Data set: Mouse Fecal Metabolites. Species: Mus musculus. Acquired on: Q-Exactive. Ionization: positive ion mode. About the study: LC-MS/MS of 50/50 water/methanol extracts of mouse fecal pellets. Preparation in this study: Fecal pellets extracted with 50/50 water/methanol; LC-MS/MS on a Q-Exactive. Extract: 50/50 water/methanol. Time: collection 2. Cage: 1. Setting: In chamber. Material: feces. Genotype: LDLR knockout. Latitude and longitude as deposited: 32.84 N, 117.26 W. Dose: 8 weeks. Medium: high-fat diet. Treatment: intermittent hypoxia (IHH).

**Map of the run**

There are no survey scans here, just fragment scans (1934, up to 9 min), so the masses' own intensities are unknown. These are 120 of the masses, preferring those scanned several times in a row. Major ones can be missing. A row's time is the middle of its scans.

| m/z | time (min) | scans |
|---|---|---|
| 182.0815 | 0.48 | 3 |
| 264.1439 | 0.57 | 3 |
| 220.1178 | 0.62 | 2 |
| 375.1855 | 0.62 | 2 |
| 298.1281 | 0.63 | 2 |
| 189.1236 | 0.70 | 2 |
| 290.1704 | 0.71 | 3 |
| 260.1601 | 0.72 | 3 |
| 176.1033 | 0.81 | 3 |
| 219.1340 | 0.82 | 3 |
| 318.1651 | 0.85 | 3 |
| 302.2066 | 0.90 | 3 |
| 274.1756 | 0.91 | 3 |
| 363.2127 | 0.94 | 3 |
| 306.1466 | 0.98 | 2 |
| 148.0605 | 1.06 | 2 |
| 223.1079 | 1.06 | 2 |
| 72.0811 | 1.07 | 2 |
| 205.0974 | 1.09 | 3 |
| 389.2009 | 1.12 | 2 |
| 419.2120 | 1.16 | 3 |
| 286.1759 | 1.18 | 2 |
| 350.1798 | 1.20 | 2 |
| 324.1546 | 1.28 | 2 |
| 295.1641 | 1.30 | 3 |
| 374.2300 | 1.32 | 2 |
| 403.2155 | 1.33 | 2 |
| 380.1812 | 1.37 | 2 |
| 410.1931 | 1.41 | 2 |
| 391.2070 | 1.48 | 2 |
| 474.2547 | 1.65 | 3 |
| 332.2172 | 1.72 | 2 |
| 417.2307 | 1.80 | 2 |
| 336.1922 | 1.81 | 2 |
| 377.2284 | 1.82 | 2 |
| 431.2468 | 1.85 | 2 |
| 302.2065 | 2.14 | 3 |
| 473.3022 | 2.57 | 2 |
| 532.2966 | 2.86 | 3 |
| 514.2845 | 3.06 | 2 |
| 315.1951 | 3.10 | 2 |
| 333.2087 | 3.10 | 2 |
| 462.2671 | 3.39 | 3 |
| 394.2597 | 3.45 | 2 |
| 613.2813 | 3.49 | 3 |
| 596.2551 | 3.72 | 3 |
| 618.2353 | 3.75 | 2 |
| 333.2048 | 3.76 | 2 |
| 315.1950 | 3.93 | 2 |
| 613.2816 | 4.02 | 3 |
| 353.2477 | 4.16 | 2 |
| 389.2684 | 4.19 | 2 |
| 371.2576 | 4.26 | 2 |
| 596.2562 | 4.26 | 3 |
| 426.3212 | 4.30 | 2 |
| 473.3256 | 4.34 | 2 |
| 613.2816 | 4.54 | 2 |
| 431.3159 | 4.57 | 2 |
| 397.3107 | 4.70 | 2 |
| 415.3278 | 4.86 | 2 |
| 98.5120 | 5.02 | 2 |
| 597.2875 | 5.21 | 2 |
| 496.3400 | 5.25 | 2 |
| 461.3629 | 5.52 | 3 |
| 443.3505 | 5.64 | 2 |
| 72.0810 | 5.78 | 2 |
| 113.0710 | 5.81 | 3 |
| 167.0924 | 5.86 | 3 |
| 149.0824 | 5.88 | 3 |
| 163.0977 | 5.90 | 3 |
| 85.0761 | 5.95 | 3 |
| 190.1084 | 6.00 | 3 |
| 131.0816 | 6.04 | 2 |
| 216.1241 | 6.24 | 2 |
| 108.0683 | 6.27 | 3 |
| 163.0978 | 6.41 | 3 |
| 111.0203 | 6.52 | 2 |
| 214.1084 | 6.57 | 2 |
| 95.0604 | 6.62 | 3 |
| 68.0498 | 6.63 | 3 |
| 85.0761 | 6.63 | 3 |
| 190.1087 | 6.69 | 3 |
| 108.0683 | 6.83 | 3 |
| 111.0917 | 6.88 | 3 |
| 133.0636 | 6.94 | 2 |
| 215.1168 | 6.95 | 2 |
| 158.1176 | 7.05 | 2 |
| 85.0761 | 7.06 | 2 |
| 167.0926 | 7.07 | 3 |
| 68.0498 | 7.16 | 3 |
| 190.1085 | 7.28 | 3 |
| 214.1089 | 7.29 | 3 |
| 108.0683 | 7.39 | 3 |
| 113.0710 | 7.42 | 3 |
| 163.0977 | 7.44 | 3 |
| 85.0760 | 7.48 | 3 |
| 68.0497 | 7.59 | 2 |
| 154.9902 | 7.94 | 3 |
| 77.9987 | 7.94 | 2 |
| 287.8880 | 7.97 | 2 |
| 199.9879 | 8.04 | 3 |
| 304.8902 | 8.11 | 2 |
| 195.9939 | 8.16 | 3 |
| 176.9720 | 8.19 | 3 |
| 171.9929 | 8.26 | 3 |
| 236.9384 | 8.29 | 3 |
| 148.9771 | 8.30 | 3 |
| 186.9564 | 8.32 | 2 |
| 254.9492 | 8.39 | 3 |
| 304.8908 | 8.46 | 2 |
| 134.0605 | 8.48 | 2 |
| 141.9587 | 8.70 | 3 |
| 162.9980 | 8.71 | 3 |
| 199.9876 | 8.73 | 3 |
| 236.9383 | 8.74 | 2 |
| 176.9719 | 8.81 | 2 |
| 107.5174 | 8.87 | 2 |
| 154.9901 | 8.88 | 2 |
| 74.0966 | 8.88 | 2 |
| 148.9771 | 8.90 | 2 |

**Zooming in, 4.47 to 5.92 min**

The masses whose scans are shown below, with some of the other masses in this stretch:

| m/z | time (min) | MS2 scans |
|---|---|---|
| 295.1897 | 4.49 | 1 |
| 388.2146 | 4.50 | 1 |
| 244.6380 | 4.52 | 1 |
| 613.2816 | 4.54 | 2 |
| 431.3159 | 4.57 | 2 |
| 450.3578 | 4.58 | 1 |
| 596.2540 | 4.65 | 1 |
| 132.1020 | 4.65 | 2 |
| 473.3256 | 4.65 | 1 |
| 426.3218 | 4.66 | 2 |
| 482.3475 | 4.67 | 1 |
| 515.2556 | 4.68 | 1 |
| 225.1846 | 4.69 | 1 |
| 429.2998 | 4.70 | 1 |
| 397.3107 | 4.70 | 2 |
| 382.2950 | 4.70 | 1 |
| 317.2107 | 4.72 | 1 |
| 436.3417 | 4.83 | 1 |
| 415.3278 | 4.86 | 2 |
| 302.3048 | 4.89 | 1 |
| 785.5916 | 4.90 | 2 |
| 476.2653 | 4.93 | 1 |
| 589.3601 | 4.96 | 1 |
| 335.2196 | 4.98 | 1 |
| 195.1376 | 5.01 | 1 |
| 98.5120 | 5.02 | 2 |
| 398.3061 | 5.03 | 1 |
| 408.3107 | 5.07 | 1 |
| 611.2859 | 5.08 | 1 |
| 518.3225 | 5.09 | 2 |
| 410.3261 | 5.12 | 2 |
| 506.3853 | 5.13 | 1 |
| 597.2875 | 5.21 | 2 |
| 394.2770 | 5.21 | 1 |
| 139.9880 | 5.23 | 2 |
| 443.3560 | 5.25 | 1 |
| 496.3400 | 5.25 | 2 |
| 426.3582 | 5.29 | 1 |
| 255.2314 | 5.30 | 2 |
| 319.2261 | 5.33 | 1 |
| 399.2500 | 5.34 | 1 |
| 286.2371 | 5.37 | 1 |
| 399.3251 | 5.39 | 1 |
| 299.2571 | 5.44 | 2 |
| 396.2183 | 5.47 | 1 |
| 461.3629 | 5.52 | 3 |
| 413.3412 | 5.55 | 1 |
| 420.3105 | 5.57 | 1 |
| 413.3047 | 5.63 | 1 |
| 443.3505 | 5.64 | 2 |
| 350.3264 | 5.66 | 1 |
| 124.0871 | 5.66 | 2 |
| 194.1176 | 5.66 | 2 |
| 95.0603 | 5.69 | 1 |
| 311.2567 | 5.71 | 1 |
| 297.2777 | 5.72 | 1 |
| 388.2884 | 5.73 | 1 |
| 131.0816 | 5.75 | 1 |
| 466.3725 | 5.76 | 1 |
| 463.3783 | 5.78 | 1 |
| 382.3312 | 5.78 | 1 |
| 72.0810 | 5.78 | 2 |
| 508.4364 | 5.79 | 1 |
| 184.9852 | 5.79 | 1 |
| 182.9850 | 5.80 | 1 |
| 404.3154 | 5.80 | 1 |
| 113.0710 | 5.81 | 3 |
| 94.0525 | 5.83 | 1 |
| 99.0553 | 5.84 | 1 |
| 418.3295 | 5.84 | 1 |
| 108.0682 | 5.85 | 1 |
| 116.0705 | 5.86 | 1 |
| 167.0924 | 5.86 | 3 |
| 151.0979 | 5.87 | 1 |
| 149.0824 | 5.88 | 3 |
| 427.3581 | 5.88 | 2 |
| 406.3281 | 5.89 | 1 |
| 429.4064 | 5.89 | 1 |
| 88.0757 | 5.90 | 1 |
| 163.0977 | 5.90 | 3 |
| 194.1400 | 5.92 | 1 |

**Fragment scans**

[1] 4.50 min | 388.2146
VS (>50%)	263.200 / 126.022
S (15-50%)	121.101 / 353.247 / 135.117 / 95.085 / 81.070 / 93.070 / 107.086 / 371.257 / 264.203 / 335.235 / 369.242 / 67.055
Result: Tentative composition C19H34NO5S+.
Annotated peaks: 67.055 C5H7+ | 81.070 C6H9+ | 93.070 C7H9+ | 95.085 C7H11+ | 107.086 C8H11+ | 121.101 C9H13+ | 126.022 C2H8NO3S+ | 135.117 C10H15+ | 263.200 C17H27O2+

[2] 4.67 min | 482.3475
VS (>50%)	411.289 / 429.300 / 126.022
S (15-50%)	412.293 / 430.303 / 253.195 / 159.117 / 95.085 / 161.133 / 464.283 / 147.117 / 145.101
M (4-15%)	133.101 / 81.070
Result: Likely formula C27H44O6 ([M+NH4]+, ion C27H48NO6+). Likely class: Steroids and steroid derivatives.
Annotated peaks: 81.070 C6H9+ | 95.085 C7H11+ | 133.101 C10H13+ | 145.101 C11H13+ | 147.117 C11H15+ | 159.117 C12H15+ | 161.133 C12H17+ | 253.195 C19H25+ | 411.289 C27H39O3+ | 429.300 C27H41O4+ loss of 2 H2O + NH3

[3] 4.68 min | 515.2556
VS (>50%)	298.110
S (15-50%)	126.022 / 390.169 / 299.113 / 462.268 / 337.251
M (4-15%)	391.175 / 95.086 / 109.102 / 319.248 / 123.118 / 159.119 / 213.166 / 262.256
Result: By mass alone: 95.086 C7H11+. No confident formula. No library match.

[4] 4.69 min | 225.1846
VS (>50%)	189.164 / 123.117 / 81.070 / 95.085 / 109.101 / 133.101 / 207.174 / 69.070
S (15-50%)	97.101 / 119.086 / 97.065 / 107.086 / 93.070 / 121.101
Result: Level 3: related to the [M+H-H2O]+ ion of 12-Hydroxy lauric acid, O=C(O)CCCCCCCCCCCO, with +C2H2 (+26.0157 Da). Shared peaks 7, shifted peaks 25. Ion formula C14H25O2+. Most simply C2H2 more (two carbons and a double bond), position undetermined. The scaffold is a hypothesis.
Annotated peaks: 69.070 C5H9+ | 81.070 C6H9+ | 93.070 C7H9+ | 95.085 C7H11+ | 97.065 C6H9O+ | 97.101 C7H13+ | 107.086 C8H11+ | 109.101 C8H13+ | 119.086 C9H11+ | 121.101 C9H13+ | 123.117 C9H15+ | 189.164 C14H21+ loss of 2 H2O | 207.174 C14H23O+ loss of H2O

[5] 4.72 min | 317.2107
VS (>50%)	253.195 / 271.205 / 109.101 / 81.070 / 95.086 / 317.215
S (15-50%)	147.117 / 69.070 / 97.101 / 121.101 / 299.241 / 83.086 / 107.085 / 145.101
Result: C20H28O3, [M+H]+: 7-ethenyl-1,4a,7-trimethyl-6-oxo-2,3,4,8,8a,9,10,10a-octahydrophenanthrene-1-carboxylic acid or an isomer (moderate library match). CC1(C(=O)O)CCCC2(C)C3=CC(=O)C(C)(C=C)CC3CCC12 Ambiguous: 9-hydroxy-1,4a-dimethyl-7-propan-2-yl-2,3,4,9,10,10a-hexahydrophenanthrene-1-carboxylic acid (CC(C)c1ccc2c(c1)C(O)CC1C(C)(C(=O)O)CCCC21C) fits too. Belongs to Prenol lipids.
Annotated peaks: 69.070 C5H9+ | 81.070 C6H9+ | 95.086 C7H11+ | 107.085 C8H11+ | 109.101 C8H13+ | 121.101 C9H13+ | 145.101 C11H13+ | 147.117 C11H15+ | 253.195 C19H25+ loss of CH2O2 + H2O | 271.205 C19H27O+ loss of CH2O2

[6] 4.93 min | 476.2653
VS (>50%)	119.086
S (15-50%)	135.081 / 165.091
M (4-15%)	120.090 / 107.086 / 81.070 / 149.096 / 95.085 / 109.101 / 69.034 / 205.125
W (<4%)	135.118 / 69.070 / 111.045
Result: Ion C26H38NO7+; neutral C26H34O7, RDBE 10; structure open.
Annotated peaks: 69.034 C4H5O+ | 81.070 C6H9+ | 95.085 C7H11+ | 107.086 C8H11+ | 109.101 C8H13+ | 119.086 C9H11+ | 135.081 C9H11O+ | 149.096 C10H13O+ | 165.091 C10H13O2+

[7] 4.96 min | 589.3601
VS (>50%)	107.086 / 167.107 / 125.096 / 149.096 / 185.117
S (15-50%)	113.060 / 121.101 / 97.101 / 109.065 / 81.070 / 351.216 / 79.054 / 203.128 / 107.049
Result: By mass alone: 121.101 C9H13+, 107.086 C8H11+, 97.101 C7H13+, 81.070 C6H9+, 79.054 C6H7+. Ranked ion formulas (unconfirmed): C30H53O11+ 0.16. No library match.

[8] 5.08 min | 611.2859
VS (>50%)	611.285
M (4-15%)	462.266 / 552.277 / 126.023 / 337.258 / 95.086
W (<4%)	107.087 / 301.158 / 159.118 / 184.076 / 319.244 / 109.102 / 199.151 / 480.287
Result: By mass alone: 109.102 C8H13+, 107.087 C8H11+, 95.086 C7H11+. No confident formula. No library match.

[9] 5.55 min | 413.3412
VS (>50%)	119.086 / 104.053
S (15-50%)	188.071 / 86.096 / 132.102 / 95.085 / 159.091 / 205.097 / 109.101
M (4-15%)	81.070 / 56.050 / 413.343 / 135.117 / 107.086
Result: By mass alone: 159.091 C10H11N2+, 135.117 C10H15+, 119.086 C9H11+, 109.101 C8H13+, 107.086 C8H11+, 95.085 C7H11+, 86.096 C5H12N+, 81.070 C6H9+, 56.050 C3H6N+. Often a marker: 159.091 (tryptophan immonium), 86.096 (leucine or isoleucine immonium); isomers are possible. No confident formula. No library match.

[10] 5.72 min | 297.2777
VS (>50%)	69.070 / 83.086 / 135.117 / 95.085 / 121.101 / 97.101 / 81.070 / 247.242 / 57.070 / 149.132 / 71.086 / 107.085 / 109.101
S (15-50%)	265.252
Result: A weak lead: FA 18:1 methyl ester, C19H36O2, [M+H]+.
Annotated peaks: 57.070 C4H9+ | 69.070 C5H9+ | 71.086 C5H11+ | 81.070 C6H9+ | 83.086 C6H11+ | 95.085 C7H11+ | 97.101 C7H13+ | 107.085 C8H11+ | 109.101 C8H13+ | 121.101 C9H13+ | 135.117 C10H15+ | 149.132 C11H17+ | 247.242 C18H31+ | 265.252 C18H33O+ loss of CH4O

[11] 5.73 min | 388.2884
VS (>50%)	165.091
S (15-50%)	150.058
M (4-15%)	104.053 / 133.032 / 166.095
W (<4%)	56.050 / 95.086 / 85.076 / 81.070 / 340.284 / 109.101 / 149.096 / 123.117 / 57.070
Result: Ranked ion formulas (unconfirmed): C21H42NO3S+ 0.65. The first would be C21H41NO3S as [M+H]+. If C21H42NO3S+: peaks explained: 165.091 C10H13O2+, 150.058 C5H12NO2S+, 133.032 C5H9O2S+, 104.053 C4H10NS+. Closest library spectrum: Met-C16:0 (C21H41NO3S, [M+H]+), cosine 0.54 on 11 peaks; too weak to name it.

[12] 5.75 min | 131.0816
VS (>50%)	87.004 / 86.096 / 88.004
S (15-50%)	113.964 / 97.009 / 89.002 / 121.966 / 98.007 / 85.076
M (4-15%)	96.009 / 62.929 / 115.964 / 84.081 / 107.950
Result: Tentative composition C5H11N2O2+. Another ion of the same compound would help confirm this. Some main peaks are unassigned, so the spectrum may be mixed.

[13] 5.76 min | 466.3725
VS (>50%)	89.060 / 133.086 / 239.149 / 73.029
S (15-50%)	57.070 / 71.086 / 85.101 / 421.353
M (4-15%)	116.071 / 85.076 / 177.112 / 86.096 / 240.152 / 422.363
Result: Likely formula C24H48O7 ([M+NH4]+, ion C24H52NO7+). Likely class: Carboxylic acids and derivatives. This scan alone may not settle the call.
Chance of each structure for C24H48O7 [M+NH4]+: CCCCCCCCCCCCCC(=O)OCCOCCOCCOCCOCCO 0.06 | CCCCCCCCCCCCCOCCOCCOCCOCCOCCOC=O (in silico) 0.05 | CCCCCCCCCCCCOCCOCCOCCOCCOCCOC(C)=O 0.03 | other 0.86
Annotated peaks: 57.070 C4H9+ | 71.086 C5H11+ | 73.029 C3H5O2+ | 85.101 C6H13+ | 239.149 C10H23O6+ | 421.353 C23H49O6+ loss of CH3NO

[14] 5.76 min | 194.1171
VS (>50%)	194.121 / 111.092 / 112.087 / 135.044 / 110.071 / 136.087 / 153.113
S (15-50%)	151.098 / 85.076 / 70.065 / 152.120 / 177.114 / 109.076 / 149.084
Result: Precursor loses C3H9N to 135.044. By mass alone: 85.076 C4H9N2+, 70.065 C4H8N+. Often a marker: 70.065 (proline immonium); isomers are possible. No confident formula. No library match.

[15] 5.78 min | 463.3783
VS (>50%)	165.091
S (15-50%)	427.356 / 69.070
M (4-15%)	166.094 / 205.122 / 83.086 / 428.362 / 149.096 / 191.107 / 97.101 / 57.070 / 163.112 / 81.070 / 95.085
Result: [M+H]+ of C29H50O4; a weak lead is Cc1c(C)c2c(c(C)c1O)CCC(C)(CCCC(C)CCCC(C)(O)CCCC(C)(C)O)O2 or something close to it. Likely class: Prenol lipids.
Chance of each structure for C29H50O4 [M+H]+: Cc1c(C)c2c(c(C)c1O)CCC(C)(CCCC(C)CCCC(C)(O)CCCC(C)(C)O)O2 0.15 | Cc1c(C)c2c(c(C)c1O)CCC(C)(CCCC(C)CC(O)CC(C)CCCC(C)(C)O)O2 0.05 | other 0.80
Annotated peaks: 57.070 C4H9+ | 69.070 C5H9+ | 81.070 C6H9+ | 83.086 C6H11+ | 95.085 C7H11+ | 97.101 C7H13+ | 149.096 C10H13O+ | 163.112 C11H15O+ | 165.091 C10H13O2+ | 191.107 C12H15O2+ | 205.122 C13H17O2+ | 427.356 C29H47O2+ loss of 2 H2O

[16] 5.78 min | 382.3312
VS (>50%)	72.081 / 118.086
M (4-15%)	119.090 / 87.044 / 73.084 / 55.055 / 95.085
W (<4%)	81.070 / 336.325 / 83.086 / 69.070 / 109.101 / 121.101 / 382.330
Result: A weak lead: FA 18:1 amide of valine, C23H43NO3, [M+H]+.
Annotated peaks: 55.055 C4H7+ | 72.081 C4H10N+ | 87.044 C4H7O2+ | 95.085 C7H11+ | 118.086 C5H12NO2+ | 382.330 C23H44NO3+ (precursor)

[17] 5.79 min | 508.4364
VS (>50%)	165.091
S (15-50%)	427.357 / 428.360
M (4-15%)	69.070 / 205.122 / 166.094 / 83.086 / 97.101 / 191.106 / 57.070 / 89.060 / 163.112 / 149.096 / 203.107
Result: Tentative composition C31H58NO4+.
Annotated peaks: 57.070 C4H9+ | 69.070 C5H9+ | 83.086 C6H11+ | 97.101 C7H13+ | 149.096 C10H13O+ | 163.112 C11H15O+ | 165.091 C10H13O2+ | 191.106 C12H15O2+ | 203.107 C13H15O2+ | 205.122 C13H17O2+ | 427.357 C29H47O2+

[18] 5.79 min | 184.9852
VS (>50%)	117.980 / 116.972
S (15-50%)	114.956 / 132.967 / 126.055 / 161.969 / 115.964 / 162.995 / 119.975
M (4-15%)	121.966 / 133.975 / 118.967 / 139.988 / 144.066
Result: Reads as inorganic or metal-containing ion.

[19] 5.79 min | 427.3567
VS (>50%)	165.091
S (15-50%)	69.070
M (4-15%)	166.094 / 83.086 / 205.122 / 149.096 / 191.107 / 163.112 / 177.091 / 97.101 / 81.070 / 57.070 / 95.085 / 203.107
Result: Likely formula C29H46O2 ([M+H]+, ion C29H47O2+). Likely class: Prenol lipids.
Chance of each structure for C29H46O2 [M+H]+: CC(C)=CCCC(C)=CCCC(C)CCCC1(C)CCc2c(C)c(O)c(C)c(C)c2O1 0.49 | other 0.51
Annotated peaks: 57.070 C4H9+ | 69.070 C5H9+ | 81.070 C6H9+ | 83.086 C6H11+ | 95.085 C7H11+ | 97.101 C7H13+ | 149.096 C10H13O+ | 163.112 C11H15O+ | 165.091 C10H13O2+ | 177.091 C11H13O2+ | 191.107 C12H15O2+ | 203.107 C13H15O2+ | 205.122 C13H17O2+

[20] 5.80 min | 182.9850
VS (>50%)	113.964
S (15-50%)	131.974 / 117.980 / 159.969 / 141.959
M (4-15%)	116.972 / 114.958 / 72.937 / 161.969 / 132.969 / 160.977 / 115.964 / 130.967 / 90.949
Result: Reads as inorganic or metal-containing ion.

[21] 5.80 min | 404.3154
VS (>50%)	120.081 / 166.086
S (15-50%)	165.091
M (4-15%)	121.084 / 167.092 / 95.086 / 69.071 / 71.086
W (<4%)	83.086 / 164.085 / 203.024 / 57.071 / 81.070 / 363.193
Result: Elutes with scan 16, and together they fit one molecule, C23H43NO3, as [M+H]+ there and [M+Na]+ here. Without that clue: Likely Phe-C16:0, CCCCCCCCCCCCCCCC(=O)NC(Cc1ccccc1)C(=O)O or a close isomer (C25H41NO3, [M+H]+). Likely class: Carboxylic acids and derivatives.
Annotated peaks: 69.071 C5H9+ | 71.086 C5H11+ | 95.086 C7H11+ | 120.081 C8H10N+ | 165.091 C10H13O2+ | 166.086 C9H12NO2+

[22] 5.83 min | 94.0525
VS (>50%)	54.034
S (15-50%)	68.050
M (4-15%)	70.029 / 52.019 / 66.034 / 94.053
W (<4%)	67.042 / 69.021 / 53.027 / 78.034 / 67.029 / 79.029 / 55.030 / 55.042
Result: By mass alone: 66.034 C4H4N+, 54.034 C3H4N+, 52.019 C3H2N+. No confident formula. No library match.

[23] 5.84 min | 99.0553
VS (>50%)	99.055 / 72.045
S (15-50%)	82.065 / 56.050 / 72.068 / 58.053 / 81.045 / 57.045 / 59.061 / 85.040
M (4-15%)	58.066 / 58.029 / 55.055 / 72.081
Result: Likely formula C4H6N2O ([M+H]+, ion C4H7N2O+).
Annotated peaks: 56.050 C3H6N+ loss of HNCO | 57.045 C2H5N2+ loss of C2H2O | 58.029 C2H4NO+ loss of C2H3N | 72.045 C3H6NO+ loss of HCN | 81.045 C4H5N2+ loss of H2O | 85.040 C3H5N2O+ loss of CH2 | 99.055 C4H7N2O+ (precursor)

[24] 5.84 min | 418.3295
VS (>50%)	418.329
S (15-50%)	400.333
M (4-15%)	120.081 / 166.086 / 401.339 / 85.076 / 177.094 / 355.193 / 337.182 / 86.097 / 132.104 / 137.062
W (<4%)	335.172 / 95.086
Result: Tentative composition C26H44NO3+. This scan alone may not settle the call.

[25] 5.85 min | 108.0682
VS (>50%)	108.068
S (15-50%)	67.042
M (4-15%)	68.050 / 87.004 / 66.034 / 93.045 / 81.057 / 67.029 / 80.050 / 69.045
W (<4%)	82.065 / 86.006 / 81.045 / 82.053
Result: Precursor loses HCN to 81.057. By mass alone: 93.045 C5H5N2+, 81.045 C4H5N2+, 80.050 C5H6N+, 69.045 C3H5N2+, 68.050 C4H6N+, 67.029 C3H3N2+, 66.034 C4H4N+. No confident formula. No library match.

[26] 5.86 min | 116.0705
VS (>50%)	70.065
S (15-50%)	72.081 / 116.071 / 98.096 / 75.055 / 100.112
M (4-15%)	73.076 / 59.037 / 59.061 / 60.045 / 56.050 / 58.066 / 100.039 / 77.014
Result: [M+H]+ of C5H9NO2, probably Proline, O=C(O)C1CCCN1. Likely class: Carboxylic acids and derivatives.
Chance of each structure for C5H9NO2 [M+H]+: Proline, O=C(O)C1CCCN1 0.71 | 2-(prop-1-enylamino)acetic acid, CC=CNCC(=O)O 0.05 | other 0.24
Annotated peaks: 56.050 C3H6N+ loss of C2H4O2 | 58.066 C3H8N+ loss of C2H2O2 | 60.045 C2H6NO+ loss of C3H4O | 70.065 C4H8N+ pyrrolinium (proline/pyrrolidine immonium) | 72.081 C4H10N+ loss of CO2 | 100.039 C4H6NO2+ loss of CH4 | 116.071 C5H10NO2+ (precursor)

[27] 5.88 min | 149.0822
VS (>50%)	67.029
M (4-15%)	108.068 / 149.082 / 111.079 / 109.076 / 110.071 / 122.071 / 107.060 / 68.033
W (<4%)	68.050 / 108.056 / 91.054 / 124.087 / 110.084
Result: Likely formula C7H8N4 ([M+H]+, ion C7H9N4+).
Chance of each structure for C7H8N4 [M+H]+: (2,6-dimethylpyrimidin-4-yl)cyanamide, Cc1cc(NC#N)nc(C)n1 0.22 | (4,6-Dimethylpyrimidin-2-yl)cyanamide, Cc1cc(C)nc(NC#N)n1 0.14 | 5,7-dimethyl-[1,2,4]triazolo[1,5-a]pyrimidine, Cc1cc(C)n2ncnc2n1 0.10 | other 0.54
Annotated peaks: 67.029 C3H3N2+ loss of C4H6N2 | 107.060 C6H7N2+ loss of CH2N2 | 108.068 C6H8N2+• | 109.076 C6H9N2+ loss of CN2 | 110.071 C5H8N3+ loss of C2HN | 122.071 C6H8N3+ loss of HCN | 149.082 C7H9N4+ (precursor)

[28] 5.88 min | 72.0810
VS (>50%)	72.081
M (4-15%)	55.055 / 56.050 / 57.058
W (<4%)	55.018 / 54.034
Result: Likely formula C4H9N ([M+H]+, ion C4H10N+).
Chance of each structure for C4H9N [M+H]+: Pyrrolidine, C1CCNC1 0.26 | 3-Buten-1-amine, C=CCCN 0.08 | cyclopropyl(methanidyl)azanium, [CH2-][NH2+]C1CC1 0.03 | other 0.63
Annotated peaks: 55.055 C4H7+ loss of NH3 | 56.050 C3H6N+ loss of CH4 | 72.081 C4H10N+ (precursor)

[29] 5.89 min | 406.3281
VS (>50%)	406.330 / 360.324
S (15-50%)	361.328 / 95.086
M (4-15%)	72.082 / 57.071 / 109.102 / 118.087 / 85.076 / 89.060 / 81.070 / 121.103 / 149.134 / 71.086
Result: Likely formula C23H45NO3 ([M+Na]+, ion C23H45NNaO3+). Another ion of the same compound would help confirm this.
Annotated peaks: 57.071 C4H9+ | 71.086 C5H11+ | 72.082 C4H10N+ | 81.070 C6H9+ | 95.086 C7H11+ | 109.102 C8H13+ | 118.087 C5H12NO2+ | 360.324 C22H43NNaO+ loss of CH2O2 | 406.330 C23H45NNaO3+ (precursor)

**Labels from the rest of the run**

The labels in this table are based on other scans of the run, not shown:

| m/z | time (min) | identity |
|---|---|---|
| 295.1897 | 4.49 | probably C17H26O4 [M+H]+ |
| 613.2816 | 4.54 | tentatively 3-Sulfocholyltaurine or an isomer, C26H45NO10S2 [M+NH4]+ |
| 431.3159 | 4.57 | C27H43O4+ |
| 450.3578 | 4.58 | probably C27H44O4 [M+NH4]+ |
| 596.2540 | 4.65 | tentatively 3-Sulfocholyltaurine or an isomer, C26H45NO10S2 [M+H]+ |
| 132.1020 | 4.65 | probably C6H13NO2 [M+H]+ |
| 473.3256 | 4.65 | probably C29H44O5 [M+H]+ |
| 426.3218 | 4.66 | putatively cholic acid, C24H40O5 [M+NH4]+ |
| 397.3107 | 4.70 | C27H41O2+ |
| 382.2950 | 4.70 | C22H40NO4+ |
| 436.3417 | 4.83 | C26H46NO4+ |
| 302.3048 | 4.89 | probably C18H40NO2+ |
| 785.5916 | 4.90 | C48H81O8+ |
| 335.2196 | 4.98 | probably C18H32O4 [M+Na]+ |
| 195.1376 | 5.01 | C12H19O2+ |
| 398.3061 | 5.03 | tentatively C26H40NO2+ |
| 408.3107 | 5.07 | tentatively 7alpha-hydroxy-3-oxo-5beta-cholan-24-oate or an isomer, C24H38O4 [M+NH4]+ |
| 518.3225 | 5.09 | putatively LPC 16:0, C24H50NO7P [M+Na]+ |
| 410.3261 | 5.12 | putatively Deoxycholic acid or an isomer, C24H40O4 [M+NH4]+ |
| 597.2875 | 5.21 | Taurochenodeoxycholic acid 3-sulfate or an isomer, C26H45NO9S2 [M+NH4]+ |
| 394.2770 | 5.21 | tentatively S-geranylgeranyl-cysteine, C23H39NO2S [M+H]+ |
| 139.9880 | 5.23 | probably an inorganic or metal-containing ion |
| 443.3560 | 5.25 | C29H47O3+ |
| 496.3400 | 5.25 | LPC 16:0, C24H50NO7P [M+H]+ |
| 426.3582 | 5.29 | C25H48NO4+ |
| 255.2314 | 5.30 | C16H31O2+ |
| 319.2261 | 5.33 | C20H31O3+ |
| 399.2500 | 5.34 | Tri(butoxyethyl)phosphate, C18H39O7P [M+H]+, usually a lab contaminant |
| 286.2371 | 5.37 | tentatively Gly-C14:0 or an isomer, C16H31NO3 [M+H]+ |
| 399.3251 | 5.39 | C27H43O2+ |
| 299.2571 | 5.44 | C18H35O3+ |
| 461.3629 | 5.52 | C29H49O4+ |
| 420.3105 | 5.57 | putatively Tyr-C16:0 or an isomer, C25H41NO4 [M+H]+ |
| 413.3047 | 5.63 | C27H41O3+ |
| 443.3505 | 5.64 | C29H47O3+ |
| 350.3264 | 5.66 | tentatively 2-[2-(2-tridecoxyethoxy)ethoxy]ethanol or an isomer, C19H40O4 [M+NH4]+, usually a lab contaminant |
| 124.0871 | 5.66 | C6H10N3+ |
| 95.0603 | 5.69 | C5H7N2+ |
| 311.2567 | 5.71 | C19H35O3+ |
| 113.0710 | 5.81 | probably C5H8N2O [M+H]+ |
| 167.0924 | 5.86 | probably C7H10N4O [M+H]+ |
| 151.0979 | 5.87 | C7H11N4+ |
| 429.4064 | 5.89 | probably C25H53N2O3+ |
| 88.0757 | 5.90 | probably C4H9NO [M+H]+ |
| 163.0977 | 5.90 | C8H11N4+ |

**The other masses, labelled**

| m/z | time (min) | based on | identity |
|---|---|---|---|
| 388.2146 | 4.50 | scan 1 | tentatively C19H34NO5S+ |
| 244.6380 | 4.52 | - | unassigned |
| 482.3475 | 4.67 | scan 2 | probably C27H44O6 [M+NH4]+ |
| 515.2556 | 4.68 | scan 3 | unassigned |
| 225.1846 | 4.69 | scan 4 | C14H25O2+ |
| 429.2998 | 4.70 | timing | probably [M+H-2H2O]+ of the molecule that gives 482.3475 (C27H44O6) |
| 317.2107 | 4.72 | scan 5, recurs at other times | tentatively 7-ethenyl-1,4a,7-trimethyl-6-oxo-2,3,4,8,8a,9,10,10a-octahydrophenanthrene-1-carboxylic acid or an isomer, C20H28O3 [M+H]+ (perhaps background, or a peak's tail) |
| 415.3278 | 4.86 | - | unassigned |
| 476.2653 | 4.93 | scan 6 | C26H38NO7+ |
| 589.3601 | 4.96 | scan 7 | unassigned |
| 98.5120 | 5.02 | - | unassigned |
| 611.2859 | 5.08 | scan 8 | unassigned |
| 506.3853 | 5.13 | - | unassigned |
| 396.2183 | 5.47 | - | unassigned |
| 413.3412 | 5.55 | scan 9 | unassigned |
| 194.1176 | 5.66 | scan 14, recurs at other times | unassigned (perhaps background, or a peak's tail) |
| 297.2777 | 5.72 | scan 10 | tentatively FA 18:1 methyl ester, C19H36O2 [M+H]+ |
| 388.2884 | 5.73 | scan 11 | unassigned |
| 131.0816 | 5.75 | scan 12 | tentatively C5H11N2O2+ (the spectrum may be mixed) |
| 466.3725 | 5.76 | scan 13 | probably C24H48O7 [M+NH4]+ |
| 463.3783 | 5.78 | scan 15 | tentatively Cc1c(C)c2c(c(C)c1O)CCC(C)(CCCC(C)CCCC(C)(O)CCCC(C)(C)O)O2 or an isomer, C29H50O4 [M+H]+ |
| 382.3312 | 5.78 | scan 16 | tentatively FA 18:1 amide of valine, C23H43NO3 [M+H]+ |
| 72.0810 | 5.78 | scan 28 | probably C4H9N [M+H]+ |
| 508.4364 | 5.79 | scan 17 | tentatively C31H58NO4+ |
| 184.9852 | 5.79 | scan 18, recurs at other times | probably an inorganic or metal-containing ion (perhaps background, or a peak's tail) |
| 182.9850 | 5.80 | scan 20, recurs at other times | probably an inorganic or metal-containing ion (perhaps background, or a peak's tail) |
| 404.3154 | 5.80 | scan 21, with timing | likely Phe-C16:0 or an isomer, C25H41NO3 [M+H]+, though it may just be [M+Na]+ of the molecule that gives 382.3312 (tentatively FA 18:1 amide of valine) |
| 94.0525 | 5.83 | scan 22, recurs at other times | unassigned (perhaps background, or a peak's tail) |
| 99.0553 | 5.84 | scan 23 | probably C4H6N2O [M+H]+ |
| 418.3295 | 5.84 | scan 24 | tentatively C26H44NO3+ |
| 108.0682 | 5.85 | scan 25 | unassigned |
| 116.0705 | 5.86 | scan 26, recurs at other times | likely Proline, C5H9NO2 [M+H]+ (perhaps background, or a peak's tail) |
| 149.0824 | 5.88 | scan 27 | probably C7H8N4 [M+H]+ |
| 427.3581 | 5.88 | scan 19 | probably C29H46O2 [M+H]+ |
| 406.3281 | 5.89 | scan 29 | probably C23H45NO3 [M+Na]+ |
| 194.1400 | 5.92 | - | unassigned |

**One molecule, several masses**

- At 4.67 min, 2 masses probably come from one molecule, C27H44O6: 482.3475 [M+NH4]+ and 429.2998 [M+H-2H2O]+.